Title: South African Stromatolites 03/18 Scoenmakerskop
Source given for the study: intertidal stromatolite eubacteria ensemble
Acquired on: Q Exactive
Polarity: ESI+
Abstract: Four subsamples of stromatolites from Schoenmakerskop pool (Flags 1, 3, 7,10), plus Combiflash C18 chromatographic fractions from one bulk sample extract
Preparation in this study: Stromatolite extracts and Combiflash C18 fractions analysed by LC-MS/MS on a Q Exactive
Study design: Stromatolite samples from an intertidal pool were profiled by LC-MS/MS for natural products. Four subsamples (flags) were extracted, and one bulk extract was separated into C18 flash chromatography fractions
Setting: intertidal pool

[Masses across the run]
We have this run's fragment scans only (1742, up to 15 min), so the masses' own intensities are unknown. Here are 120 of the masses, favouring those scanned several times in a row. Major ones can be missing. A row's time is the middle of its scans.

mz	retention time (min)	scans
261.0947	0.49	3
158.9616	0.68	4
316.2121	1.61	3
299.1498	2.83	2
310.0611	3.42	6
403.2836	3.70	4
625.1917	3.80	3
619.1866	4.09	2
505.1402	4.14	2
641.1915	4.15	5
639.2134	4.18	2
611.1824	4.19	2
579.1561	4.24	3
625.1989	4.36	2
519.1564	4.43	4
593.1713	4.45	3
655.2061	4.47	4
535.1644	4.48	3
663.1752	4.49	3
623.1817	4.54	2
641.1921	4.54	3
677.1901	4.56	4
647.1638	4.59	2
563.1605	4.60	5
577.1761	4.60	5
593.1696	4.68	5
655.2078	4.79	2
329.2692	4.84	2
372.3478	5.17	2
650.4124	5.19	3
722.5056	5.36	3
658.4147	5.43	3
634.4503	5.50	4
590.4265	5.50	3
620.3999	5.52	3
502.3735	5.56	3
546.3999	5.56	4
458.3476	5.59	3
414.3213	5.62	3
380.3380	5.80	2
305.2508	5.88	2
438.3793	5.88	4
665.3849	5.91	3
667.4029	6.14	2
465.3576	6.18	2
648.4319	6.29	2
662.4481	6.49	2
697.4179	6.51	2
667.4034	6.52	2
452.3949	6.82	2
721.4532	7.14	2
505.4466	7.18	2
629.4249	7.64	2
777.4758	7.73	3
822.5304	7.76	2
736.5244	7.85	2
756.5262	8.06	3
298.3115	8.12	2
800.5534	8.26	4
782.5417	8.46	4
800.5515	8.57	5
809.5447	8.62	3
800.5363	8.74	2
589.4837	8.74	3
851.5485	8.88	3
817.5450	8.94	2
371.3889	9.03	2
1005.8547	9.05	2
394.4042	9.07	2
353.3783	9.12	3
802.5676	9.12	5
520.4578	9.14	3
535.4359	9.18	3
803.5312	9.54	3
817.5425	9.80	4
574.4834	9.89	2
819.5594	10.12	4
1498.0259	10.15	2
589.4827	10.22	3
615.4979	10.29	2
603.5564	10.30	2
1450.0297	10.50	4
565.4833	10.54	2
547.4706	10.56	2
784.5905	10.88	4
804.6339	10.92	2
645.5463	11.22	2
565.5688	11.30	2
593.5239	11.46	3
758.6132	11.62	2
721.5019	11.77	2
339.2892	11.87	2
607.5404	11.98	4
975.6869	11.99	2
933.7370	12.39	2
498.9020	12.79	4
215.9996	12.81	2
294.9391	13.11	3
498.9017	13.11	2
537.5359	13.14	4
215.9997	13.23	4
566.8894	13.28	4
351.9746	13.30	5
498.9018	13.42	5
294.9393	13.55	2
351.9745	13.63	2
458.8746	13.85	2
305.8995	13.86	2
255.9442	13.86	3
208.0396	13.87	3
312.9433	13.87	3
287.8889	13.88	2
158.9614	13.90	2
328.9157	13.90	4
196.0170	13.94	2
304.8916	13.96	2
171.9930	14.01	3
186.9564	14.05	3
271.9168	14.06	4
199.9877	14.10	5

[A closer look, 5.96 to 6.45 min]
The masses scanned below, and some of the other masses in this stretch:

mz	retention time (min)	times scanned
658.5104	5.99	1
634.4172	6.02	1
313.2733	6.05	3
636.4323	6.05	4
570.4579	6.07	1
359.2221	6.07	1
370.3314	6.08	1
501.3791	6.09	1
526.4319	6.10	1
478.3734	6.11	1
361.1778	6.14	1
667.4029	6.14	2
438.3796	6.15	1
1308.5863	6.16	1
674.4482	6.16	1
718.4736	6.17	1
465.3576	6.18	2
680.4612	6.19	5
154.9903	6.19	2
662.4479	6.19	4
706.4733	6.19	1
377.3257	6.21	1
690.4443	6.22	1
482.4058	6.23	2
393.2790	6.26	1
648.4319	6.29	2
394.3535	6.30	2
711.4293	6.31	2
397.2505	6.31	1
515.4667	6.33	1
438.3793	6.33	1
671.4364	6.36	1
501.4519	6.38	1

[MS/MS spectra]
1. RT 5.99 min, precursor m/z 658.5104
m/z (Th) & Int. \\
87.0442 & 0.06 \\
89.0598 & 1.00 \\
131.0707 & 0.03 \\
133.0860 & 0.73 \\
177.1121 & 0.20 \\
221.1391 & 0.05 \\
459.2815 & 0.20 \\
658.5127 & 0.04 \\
C33H72NO11+; most likely C33H68O11 as [M+NH4]+. No structure assigned.
Structure candidates for C33H68O11 [M+NH4]+, most likely first: C13-Alcohol-10-ethoxylate, CCCCCCCCCCCCCOCCOCCOCCOCCOCCOCCOCCOCCOCCOCCO, p=23%; CCCCCCCCCCCC(C)OCCOCCOCCOCCOCCOCCOCCOCCOCCOCCO, p=20%; CC(C)CCCCCCCCCCOCCOCCOCCOCCOCCOCCOCCOCCOCCOCCO, p=5%; none of these, p=52%
Assigned peaks: 87.0442 C4H7O2+; 89.0598 C4H9O2+; 133.0860 C6H13O3+; 177.1121 C8H17O4+; 221.1391 C10H21O5+; 459.2815 C20H43O11+; 658.5127 C33H72NO11+ precursor

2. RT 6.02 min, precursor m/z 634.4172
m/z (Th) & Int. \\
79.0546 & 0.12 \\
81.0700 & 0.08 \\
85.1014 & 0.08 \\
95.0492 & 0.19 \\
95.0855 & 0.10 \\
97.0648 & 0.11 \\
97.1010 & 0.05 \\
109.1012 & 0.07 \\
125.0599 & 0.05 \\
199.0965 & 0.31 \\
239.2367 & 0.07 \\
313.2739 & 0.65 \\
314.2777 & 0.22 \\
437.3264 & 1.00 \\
Best ion formula, uncertain: C32H60NO11+.
Assigned peaks: 79.0546 C6H7+; 81.0700 C6H9+; 85.1014 C6H13+; 95.0492 C6H7O+; 95.0855 C7H11+; 97.0648 C6H9O+; 97.1010 C7H13+; 109.1012 C8H13+; 125.0599 C7H9O2+; 199.0965 C10H15O4+; 239.2367 C16H31O+; 313.2739 C19H37O3+; 437.3264 C26H45O5+

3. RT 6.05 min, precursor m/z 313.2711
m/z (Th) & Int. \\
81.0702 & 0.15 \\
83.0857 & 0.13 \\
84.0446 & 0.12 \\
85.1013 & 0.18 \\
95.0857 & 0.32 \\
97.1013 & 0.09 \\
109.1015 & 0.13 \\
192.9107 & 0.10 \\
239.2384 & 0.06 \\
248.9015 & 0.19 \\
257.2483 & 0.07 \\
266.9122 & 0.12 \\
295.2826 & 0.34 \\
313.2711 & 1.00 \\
Fragments with one fitting formula: 109.1015 C8H13+, 97.1013 C7H13+, 95.0857 C7H11+, 85.1013 C6H13+, 84.0446 C4H6NO+, 83.0857 C6H11+, 81.0702 C6H9+. Possible markers: 84.0446 (glutamate or glutamine fragment). No formula scored well. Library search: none.

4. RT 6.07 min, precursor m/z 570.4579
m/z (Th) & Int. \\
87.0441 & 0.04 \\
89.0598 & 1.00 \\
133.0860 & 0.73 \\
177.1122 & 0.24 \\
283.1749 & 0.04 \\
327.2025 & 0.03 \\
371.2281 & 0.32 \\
C29H64NO9+; most likely C29H60O9 as [M+NH4]+. No structure assigned.
Structure candidates for C29H60O9 [M+NH4]+, most likely first: CCCCCCCCCCCC(C)OCCOCCOCCOCCOCCOCCOCCOCCO, p=26%; CCCCCCCCCCCCCOCCOCCOCCOCCOCCOCCOCCOCCO, p=14%; CCCCCCCCCCC(CC)OCCOCCOCCOCCOCCOCCOCCOCCO (in silico), p=4%; CCCCCCC(CCCCCC)OCCOCCOCCOCCOCCOCCOCCOCCO (in silico), p=3%; none of these, p=53%
Assigned peaks: 87.0441 C4H7O2+; 89.0598 C4H9O2+; 133.0860 C6H13O3+; 177.1122 C8H17O4+; 371.2281 C16H35O9+

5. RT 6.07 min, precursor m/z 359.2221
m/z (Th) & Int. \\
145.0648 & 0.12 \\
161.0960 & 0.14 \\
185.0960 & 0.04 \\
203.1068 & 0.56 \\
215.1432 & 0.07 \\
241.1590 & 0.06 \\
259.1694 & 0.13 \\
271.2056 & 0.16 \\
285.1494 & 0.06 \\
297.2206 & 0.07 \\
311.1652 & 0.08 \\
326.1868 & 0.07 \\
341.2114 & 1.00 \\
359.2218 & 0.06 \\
Composition C22H31O4+; not identified further.
Assigned peaks: 145.0648 C10H9O+; 161.0960 C11H13O+; 185.0960 C13H13O+; 203.1068 C13H15O2+; 215.1432 C15H19O+; 241.1590 C17H21O+; 259.1694 C17H23O2+; 271.2056 C19H27O+; 285.1494 C18H21O3+; 297.2206 C21H29O+; 311.1652 C20H23O3+; 341.2114 C22H29O3+; 359.2218 C22H31O4+ precursor

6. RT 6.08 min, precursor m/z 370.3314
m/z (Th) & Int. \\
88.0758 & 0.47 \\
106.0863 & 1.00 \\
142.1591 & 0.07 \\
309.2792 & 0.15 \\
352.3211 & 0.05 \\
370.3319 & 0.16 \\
Lipid FA 18:1 amide of diethanolamine (C22H43NO3, [M+H]+); chains and positions are not fixed.
Assigned peaks: 88.0758 C4H10NO+; 106.0863 C4H12NO2+; 142.1591 C9H20N+; 309.2792 C20H37O2+; 352.3211 C22H42NO2+; 370.3319 C22H44NO3+ precursor

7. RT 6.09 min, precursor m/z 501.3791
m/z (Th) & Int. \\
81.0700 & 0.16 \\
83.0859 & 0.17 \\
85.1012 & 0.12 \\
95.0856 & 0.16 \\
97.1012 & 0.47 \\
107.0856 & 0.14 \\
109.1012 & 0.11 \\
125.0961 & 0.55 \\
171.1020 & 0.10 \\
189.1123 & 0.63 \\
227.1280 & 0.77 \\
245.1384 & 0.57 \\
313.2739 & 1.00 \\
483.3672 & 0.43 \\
Best ion formula, uncertain: C28H53O7+.
Assigned peaks: 81.0700 C6H9+; 83.0859 C6H11+; 85.1012 C6H13+; 95.0856 C7H11+; 97.1012 C7H13+; 107.0856 C8H11+; 109.1012 C8H13+; 125.0961 C8H13O+; 171.1020 C9H15O3+; 189.1123 C9H17O4+; 227.1280 C12H19O4+; 245.1384 C12H21O5+; 313.2739 C19H37O3+; 483.3672 C28H51O6+

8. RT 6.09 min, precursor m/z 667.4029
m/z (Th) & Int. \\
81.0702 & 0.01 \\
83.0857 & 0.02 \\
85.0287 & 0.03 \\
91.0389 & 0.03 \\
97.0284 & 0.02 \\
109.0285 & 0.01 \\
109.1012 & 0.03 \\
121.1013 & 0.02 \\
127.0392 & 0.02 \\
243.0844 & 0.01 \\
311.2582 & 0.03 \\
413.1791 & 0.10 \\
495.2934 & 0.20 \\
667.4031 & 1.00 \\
Fragments with one fitting formula: 127.0392 C6H7O3+, 121.1013 C9H13+, 109.1012 C8H13+, 109.0285 C6H5O2+, 97.0284 C5H5O2+, 91.0389 C3H7O3+, 85.0287 C4H5O2+, 83.0857 C6H11+, 81.0702 C6H9+. Tentative formulas, best first: C34H60NaO11+ 0.10. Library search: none.

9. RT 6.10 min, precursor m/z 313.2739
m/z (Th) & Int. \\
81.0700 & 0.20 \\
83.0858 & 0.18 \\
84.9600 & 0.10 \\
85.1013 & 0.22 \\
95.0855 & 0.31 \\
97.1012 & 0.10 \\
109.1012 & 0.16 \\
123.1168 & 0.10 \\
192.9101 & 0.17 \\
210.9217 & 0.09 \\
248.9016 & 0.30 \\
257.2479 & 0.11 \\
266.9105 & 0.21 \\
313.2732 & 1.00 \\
Likely the lipid MG 16:0 (C19H38O4, [M+H-H2O]+).
Assigned peaks: 81.0700 C6H9+; 83.0858 C6H11+; 85.1013 C6H13+; 95.0855 C7H11+; 97.1012 C7H13+; 109.1012 C8H13+; 123.1168 C9H15+; 257.2479 C16H33O2+; 313.2732 C19H37O3+ precursor

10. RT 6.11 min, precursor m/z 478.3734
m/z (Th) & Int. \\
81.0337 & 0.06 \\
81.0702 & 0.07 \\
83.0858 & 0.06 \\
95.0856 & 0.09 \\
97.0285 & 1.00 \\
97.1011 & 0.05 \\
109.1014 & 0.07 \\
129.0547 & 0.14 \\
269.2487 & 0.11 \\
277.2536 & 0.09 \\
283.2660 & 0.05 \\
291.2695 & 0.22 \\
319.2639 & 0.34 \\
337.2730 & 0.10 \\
Fragments with one fitting formula: 129.0547 C6H9O3+, 109.1014 C8H13+, 97.0285 C5H5O2+, 95.0856 C7H11+, 83.0858 C6H11+, 81.0702 C6H9+, 81.0337 C5H5O+. Tentative formulas, best first: C25H52NO7+ 0.15; C29H52NO2S+ 0.08. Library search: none.

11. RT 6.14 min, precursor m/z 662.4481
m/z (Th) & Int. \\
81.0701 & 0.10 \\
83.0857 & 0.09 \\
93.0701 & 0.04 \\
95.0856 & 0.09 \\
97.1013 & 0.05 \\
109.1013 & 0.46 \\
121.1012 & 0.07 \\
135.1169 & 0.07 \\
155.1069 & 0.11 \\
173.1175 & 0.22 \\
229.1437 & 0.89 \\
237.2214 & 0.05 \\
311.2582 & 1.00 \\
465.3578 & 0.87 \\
Best ion formula, uncertain: C34H64NO11+.
Assigned peaks: 81.0701 C6H9+; 83.0857 C6H11+; 93.0701 C7H9+; 95.0856 C7H11+; 97.1013 C7H13+; 109.1013 C8H13+; 121.1012 C9H13+; 135.1169 C10H15+; 155.1069 C9H15O2+; 173.1175 C9H17O3+; 229.1437 C12H21O4+; 237.2214 C16H29O+; 311.2582 C19H35O3+; 465.3578 C28H49O5+

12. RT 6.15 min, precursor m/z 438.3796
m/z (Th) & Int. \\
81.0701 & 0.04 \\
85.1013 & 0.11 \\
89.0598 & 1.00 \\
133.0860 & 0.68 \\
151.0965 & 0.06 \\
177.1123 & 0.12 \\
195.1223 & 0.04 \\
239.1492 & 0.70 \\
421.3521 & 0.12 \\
C23H52NO6+; most likely C23H48O6 as [M+NH4]+. No structure assigned.
Structure candidates for C23H48O6 [M+NH4]+, most likely first: 2-[2-[2-[2-(2-tridecoxyethoxy)ethoxy]ethoxy]ethoxy]ethanol, CCCCCCCCCCCCCOCCOCCOCCOCCOCCO, p=22%; CCCCCCCCCCCC(C)OCCOCCOCCOCCOCCO (in silico), p=5%; none of these, p=73%
Assigned peaks: 85.1013 C6H13+; 151.0965 C6H15O4+; 195.1223 C8H19O5+; 239.1492 C10H23O6+; 421.3521 C23H49O6+

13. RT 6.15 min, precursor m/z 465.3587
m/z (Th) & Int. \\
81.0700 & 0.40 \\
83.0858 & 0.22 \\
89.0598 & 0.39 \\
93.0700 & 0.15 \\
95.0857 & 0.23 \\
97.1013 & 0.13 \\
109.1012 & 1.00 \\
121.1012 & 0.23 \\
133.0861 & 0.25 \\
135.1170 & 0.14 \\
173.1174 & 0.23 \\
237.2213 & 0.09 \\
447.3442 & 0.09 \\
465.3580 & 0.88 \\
Fragments with one fitting formula: 173.1174 C9H17O3+, 135.1170 C10H15+, 133.0861 C6H13O3+, 121.1012 C9H13+, 109.1012 C8H13+, 97.1013 C7H13+, 95.0857 C7H11+, 93.0700 C7H9+, 89.0598 C4H9O2+, 83.0858 C6H11+, 81.0700 C6H9+. Possible markers: 133.0861 (polyethylene glycol unit), 89.0598 (polyethylene glycol unit). No formula scored well. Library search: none.

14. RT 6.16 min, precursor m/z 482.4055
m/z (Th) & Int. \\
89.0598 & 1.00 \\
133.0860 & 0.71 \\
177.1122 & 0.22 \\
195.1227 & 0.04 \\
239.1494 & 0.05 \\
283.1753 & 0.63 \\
C25H56NO7+; most likely C25H52O7 as [M+NH4]+. No structure assigned.
Structure candidates for C25H52O7 [M+NH4]+, most likely first: CCCCCCCCCCCCCOCCOCCOCCOCCOCCOCCO, p=27%; CCCCCCCCCCCC(C)OCCOCCOCCOCCOCCOCCO (in silico), p=8%; none of these, p=65%
Assigned peaks: 239.1494 C10H23O6+; 283.1753 C12H27O7+

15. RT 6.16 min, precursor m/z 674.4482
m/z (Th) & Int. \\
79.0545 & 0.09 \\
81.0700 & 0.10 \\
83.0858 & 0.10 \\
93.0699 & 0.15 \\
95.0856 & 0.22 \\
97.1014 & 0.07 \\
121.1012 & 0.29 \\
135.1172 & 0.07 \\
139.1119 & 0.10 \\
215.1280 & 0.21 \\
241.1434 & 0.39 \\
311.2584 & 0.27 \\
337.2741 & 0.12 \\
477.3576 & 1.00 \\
Tentative formulas, best first: C35H64NO11+ 0.74. If right, neutral C35H60O11, [M+NH4]+. Under C35H64NO11+: assigned product ions: 477.3576 C29H49O5+, 337.2741 C21H37O3+, 311.2584 C19H35O3+, 241.1434 C13H21O4+, 215.1280 C11H19O4+, 139.1119 C9H15O+, 135.1172 C10H15+, 121.1012 C9H13+, 97.1014 C7H13+, 95.0856 C7H11+, 93.0699 C7H9+, 83.0858 C6H11+, 81.0700 C6H9+, 79.0545 C6H7+. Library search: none.

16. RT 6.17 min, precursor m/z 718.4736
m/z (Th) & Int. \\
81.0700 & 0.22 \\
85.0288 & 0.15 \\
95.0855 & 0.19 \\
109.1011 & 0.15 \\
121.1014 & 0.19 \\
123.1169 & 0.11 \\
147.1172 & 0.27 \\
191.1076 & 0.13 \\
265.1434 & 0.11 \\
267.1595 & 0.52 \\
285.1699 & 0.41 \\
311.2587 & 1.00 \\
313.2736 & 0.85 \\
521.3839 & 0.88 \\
Best ion formula, uncertain: C37H68NO12+.
Assigned peaks: 81.0700 C6H9+; 85.0288 C4H5O2+; 95.0855 C7H11+; 109.1011 C8H13+; 121.1014 C9H13+; 123.1169 C9H15+; 147.1172 C11H15+; 191.1076 C12H15O2+; 265.1434 C15H21O4+; 267.1595 C15H23O4+; 285.1699 C15H25O5+; 311.2587 C19H35O3+; 313.2736 C19H37O3+; 521.3839 C31H53O6+

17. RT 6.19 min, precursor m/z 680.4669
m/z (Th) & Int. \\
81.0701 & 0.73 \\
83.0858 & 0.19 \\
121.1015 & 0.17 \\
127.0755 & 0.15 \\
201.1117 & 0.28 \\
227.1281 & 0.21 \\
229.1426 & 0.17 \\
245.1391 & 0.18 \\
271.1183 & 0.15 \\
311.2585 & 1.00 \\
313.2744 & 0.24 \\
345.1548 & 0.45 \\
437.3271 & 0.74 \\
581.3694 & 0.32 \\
Fragments with one fitting formula: 127.0755 C7H11O2+, 121.1015 C9H13+, 83.0858 C6H11+, 81.0701 C6H9+. No formula scored well. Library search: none.

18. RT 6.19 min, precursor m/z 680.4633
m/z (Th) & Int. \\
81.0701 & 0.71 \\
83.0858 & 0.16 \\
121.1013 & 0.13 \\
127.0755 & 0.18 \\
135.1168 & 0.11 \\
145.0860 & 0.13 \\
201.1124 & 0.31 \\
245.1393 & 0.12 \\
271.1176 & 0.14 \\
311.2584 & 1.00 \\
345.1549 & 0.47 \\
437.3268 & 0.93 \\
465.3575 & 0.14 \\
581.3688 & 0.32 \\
Fragments with one fitting formula: 145.0860 C7H13O3+, 135.1168 C10H15+, 127.0755 C7H11O2+, 121.1013 C9H13+, 83.0858 C6H11+, 81.0701 C6H9+. No formula scored well. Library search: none.

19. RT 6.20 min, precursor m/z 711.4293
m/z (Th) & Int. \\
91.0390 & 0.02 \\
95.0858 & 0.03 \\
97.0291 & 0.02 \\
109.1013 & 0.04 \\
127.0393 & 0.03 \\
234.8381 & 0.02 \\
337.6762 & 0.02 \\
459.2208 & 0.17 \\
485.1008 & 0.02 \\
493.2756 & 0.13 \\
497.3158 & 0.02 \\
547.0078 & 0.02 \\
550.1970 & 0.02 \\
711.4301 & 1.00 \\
Fragments with one fitting formula: 127.0393 C6H7O3+, 109.1013 C8H13+, 97.0291 C5H5O2+, 95.0858 C7H11+, 91.0390 C3H7O3+. No formula scored well. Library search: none.

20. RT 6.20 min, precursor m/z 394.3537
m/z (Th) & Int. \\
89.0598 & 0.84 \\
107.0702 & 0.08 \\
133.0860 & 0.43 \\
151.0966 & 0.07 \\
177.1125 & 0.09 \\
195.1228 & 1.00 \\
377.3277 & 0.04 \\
C21H48NO5+; most likely C21H44O5 as [M+NH4]+. No structure assigned.
Structure candidates for C21H44O5 [M+NH4]+, most likely first: 2-[2-[2-(2-tridecoxyethoxy)ethoxy]ethoxy]ethanol, CCCCCCCCCCCCCOCCOCCOCCOCCO, p=13%; 2-[2-[2-(2-tridecan-7-yloxyethoxy)ethoxy]ethoxy]ethanol, CCCCCCC(CCCCCC)OCCOCCOCCOCCO, p=6%; CCCCCCCCCCCC(C)OCCOCCOCCOCCO (in silico), p=4%; none of these, p=77%
Assigned peaks: 107.0702 C4H11O3+; 151.0966 C6H15O4+; 195.1228 C8H19O5+

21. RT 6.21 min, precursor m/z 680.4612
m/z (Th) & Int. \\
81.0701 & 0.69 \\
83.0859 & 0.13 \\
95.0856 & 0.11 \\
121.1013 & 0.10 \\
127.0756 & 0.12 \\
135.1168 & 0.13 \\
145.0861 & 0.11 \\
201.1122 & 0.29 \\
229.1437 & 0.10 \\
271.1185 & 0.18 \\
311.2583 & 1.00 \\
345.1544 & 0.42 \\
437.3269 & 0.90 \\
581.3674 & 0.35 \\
Fragments with one fitting formula: 145.0861 C7H13O3+, 135.1168 C10H15+, 127.0756 C7H11O2+, 121.1013 C9H13+, 95.0856 C7H11+, 83.0859 C6H11+, 81.0701 C6H9+. No formula scored well. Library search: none.

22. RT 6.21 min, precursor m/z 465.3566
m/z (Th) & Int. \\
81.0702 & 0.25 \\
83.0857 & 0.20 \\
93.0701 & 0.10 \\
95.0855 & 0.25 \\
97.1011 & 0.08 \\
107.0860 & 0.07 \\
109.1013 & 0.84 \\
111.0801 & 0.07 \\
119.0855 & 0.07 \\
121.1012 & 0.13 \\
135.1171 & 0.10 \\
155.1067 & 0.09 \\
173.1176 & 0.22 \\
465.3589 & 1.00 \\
Tentative formulas, best first: C28H49O5+ 0.90. If right, neutral C28H48O5, [M+H]+. Under C28H49O5+: assigned product ions: 173.1176 C9H17O3+, 155.1067 C9H15O2+, 135.1171 C10H15+, 121.1012 C9H13+, 119.0855 C9H11+, 111.0801 C7H11O+, 109.1013 C8H13+, 107.0860 C8H11+, 97.1011 C7H13+, 95.0855 C7H11+, 93.0701 C7H9+, 83.0857 C6H11+, 81.0702 C6H9+. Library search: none.

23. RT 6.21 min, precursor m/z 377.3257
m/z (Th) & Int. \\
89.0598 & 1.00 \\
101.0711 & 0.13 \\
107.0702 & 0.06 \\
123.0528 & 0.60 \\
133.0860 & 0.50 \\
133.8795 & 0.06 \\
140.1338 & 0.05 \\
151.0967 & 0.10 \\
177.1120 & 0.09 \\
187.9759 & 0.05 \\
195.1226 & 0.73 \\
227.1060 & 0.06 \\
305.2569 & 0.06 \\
C21H45O5+; most likely C21H44O5 as [M+H]+. No structure assigned. Class: Organooxygen compounds.
Structure candidates for C21H44O5 [M+H]+, most likely first: 2-[2-[2-(2-tridecoxyethoxy)ethoxy]ethoxy]ethanol, CCCCCCCCCCCCCOCCOCCOCCOCCO, p=46%; none of these, p=54%
Assigned peaks: 107.0702 C4H11O3+; 151.0967 C6H15O4+; 195.1226 C8H19O5+

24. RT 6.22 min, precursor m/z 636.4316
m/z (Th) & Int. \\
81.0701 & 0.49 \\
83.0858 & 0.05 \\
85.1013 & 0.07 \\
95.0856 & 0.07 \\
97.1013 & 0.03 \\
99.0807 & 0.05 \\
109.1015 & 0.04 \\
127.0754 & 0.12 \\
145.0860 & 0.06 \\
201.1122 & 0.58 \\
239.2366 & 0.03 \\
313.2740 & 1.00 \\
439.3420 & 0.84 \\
Tentative formulas, best first: C32H62NO11+ 0.73. If right, neutral C32H58O11, [M+NH4]+. Under C32H62NO11+: assigned product ions: 439.3420 C26H47O5+, 313.2740 C19H37O3+, 201.1122 C10H17O4+, 145.0860 C7H13O3+, 127.0754 C7H11O2+, 99.0807 C6H11O+, 95.0856 C7H11+, 85.1013 C6H13+, 83.0858 C6H11+, 81.0701 C6H9+. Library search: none.

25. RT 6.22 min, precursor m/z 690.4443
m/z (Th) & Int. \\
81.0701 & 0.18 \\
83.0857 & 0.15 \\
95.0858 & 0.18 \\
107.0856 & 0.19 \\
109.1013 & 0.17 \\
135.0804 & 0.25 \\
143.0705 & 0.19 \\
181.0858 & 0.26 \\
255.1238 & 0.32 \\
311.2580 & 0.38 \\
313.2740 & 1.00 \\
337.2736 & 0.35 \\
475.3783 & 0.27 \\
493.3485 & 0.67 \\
Fragments with one fitting formula: 143.0705 C7H11O3+, 135.0804 C9H11O+, 109.1013 C8H13+, 107.0856 C8H11+, 95.0858 C7H11+, 83.0857 C6H11+, 81.0701 C6H9+. No formula scored well. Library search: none.

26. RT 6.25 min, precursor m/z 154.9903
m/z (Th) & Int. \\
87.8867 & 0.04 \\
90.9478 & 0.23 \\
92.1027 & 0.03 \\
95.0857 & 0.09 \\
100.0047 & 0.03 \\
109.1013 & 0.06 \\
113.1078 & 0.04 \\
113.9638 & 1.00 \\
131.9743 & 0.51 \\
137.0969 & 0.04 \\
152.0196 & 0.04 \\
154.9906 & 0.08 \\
Reads as iron adduct ion (FeC4H7N2O+).

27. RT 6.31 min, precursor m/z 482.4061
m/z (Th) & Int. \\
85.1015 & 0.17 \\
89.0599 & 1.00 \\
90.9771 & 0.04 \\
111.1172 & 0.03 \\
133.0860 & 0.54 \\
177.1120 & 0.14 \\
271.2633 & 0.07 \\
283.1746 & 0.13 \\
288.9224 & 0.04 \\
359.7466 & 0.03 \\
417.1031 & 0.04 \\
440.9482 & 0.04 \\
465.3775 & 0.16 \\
C25H56NO7+; most likely C25H52O7 as [M+NH4]+. No structure assigned.
Assigned peaks: 85.1015 C6H13+; 283.1746 C12H27O7+; 465.3775 C25H53O7+

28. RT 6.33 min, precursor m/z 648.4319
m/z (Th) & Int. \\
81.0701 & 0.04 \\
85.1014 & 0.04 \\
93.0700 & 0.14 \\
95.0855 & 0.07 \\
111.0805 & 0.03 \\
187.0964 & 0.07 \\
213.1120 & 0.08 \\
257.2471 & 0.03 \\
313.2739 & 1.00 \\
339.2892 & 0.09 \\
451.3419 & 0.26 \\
C33H62NO11+; most likely C33H58O11 as [M+NH4]+. No structure assigned.
Assigned peaks: 85.1014 C6H13+; 93.0700 C7H9+; 95.0855 C7H11+; 187.0964 C9H15O4+; 213.1120 C11H17O4+; 313.2739 C19H37O3+; 339.2892 C21H39O3+; 451.3419 C27H47O5+

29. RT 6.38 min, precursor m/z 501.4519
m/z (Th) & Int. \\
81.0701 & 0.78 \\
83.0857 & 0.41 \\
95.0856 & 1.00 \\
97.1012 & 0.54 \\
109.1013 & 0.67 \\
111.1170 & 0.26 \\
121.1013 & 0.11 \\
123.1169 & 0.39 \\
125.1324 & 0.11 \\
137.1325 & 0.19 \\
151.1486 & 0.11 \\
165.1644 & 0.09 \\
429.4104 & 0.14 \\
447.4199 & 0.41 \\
C30H61O5+; most likely C30H60O5 as [M+H]+. No structure assigned.
Structure candidates for C30H60O5 [M+H]+, most likely first: 15,28,30-trihydroxytriacontanoic acid, O=C(O)CCCCCCCCCCCCCC(O)CCCCCCCCCCCCC(O)CCO, p=6%; 2-[2,2,3,3-tetrakis(2-hydroxyethyl)cycloicosyl]ethanol, OCCC1CCCCCCCCCCCCCCCCCC(CCO)(CCO)C1(CCO)CCO, p=4%; none of these, p=90%
Assigned peaks: 81.0701 C6H9+; 83.0857 C6H11+; 95.0856 C7H11+; 97.1012 C7H13+; 109.1013 C8H13+; 111.1170 C8H15+; 121.1013 C9H13+; 123.1169 C9H15+; 125.1324 C9H17+; 137.1325 C10H17+; 151.1486 C11H19+; 165.1644 C12H21+; 429.4104 C30H53O+; 447.4199 C30H55O2+

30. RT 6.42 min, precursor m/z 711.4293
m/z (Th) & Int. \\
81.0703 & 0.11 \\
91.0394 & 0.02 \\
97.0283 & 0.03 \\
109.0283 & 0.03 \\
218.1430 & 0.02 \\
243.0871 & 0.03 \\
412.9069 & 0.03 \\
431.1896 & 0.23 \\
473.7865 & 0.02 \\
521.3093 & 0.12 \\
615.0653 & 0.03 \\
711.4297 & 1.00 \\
Best ion formula, uncertain: C36H64NaO12+.
Assigned peaks: 81.0703 C6H9+; 91.0394 C3H7O3+; 97.0283 C5H5O2+; 109.0283 C6H5O2+; 243.0871 C11H15O6+; 431.1896 C18H32NaO10+; 521.3093 C27H46NaO8+; 711.4297 C36H64NaO12+ precursor

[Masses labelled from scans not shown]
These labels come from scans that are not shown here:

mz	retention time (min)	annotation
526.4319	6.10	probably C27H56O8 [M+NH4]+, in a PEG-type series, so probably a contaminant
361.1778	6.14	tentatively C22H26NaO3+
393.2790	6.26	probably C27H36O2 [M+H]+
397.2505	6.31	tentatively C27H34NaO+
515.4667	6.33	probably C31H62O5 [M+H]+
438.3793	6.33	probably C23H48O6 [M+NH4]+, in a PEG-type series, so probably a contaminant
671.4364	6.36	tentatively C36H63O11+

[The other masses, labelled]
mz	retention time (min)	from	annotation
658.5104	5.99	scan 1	probably C33H68O11 [M+NH4]+
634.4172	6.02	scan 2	tentatively C32H60NO11+
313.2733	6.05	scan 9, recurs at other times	likely MG 16:0, C19H38O4 [M+H-H2O]+ (perhaps background, or a peak's tail)
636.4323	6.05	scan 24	unknown
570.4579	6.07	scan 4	probably C29H60O9 [M+NH4]+, in a PEG-type series, so probably a contaminant
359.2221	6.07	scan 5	C22H31O4+
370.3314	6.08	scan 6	FA 18:1 amide of diethanolamine, C22H43NO3 [M+H]+, usually a lab contaminant
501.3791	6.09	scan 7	tentatively C28H53O7+
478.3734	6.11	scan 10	unknown
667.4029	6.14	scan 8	unknown
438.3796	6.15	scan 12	probably C23H48O6 [M+NH4]+, in a PEG-type series, so probably a contaminant
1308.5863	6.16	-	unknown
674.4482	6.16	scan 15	unknown
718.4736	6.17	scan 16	tentatively C37H68NO12+
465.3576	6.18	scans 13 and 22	unknown
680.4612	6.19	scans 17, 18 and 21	unknown
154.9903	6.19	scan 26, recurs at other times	probably an iron adduct ion (perhaps background, or a peak's tail)
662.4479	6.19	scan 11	tentatively C34H64NO11+
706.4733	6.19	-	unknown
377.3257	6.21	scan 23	probably C21H44O5 [M+H]+
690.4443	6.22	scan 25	unknown
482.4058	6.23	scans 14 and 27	probably C25H52O7 [M+NH4]+, in a PEG-type series, so probably a contaminant
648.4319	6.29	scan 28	probably C33H58O11 [M+NH4]+
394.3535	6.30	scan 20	probably C21H44O5 [M+NH4]+, in a PEG-type series, so probably a contaminant
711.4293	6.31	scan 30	tentatively C36H64NaO12+
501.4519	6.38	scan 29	probably C30H60O5 [M+H]+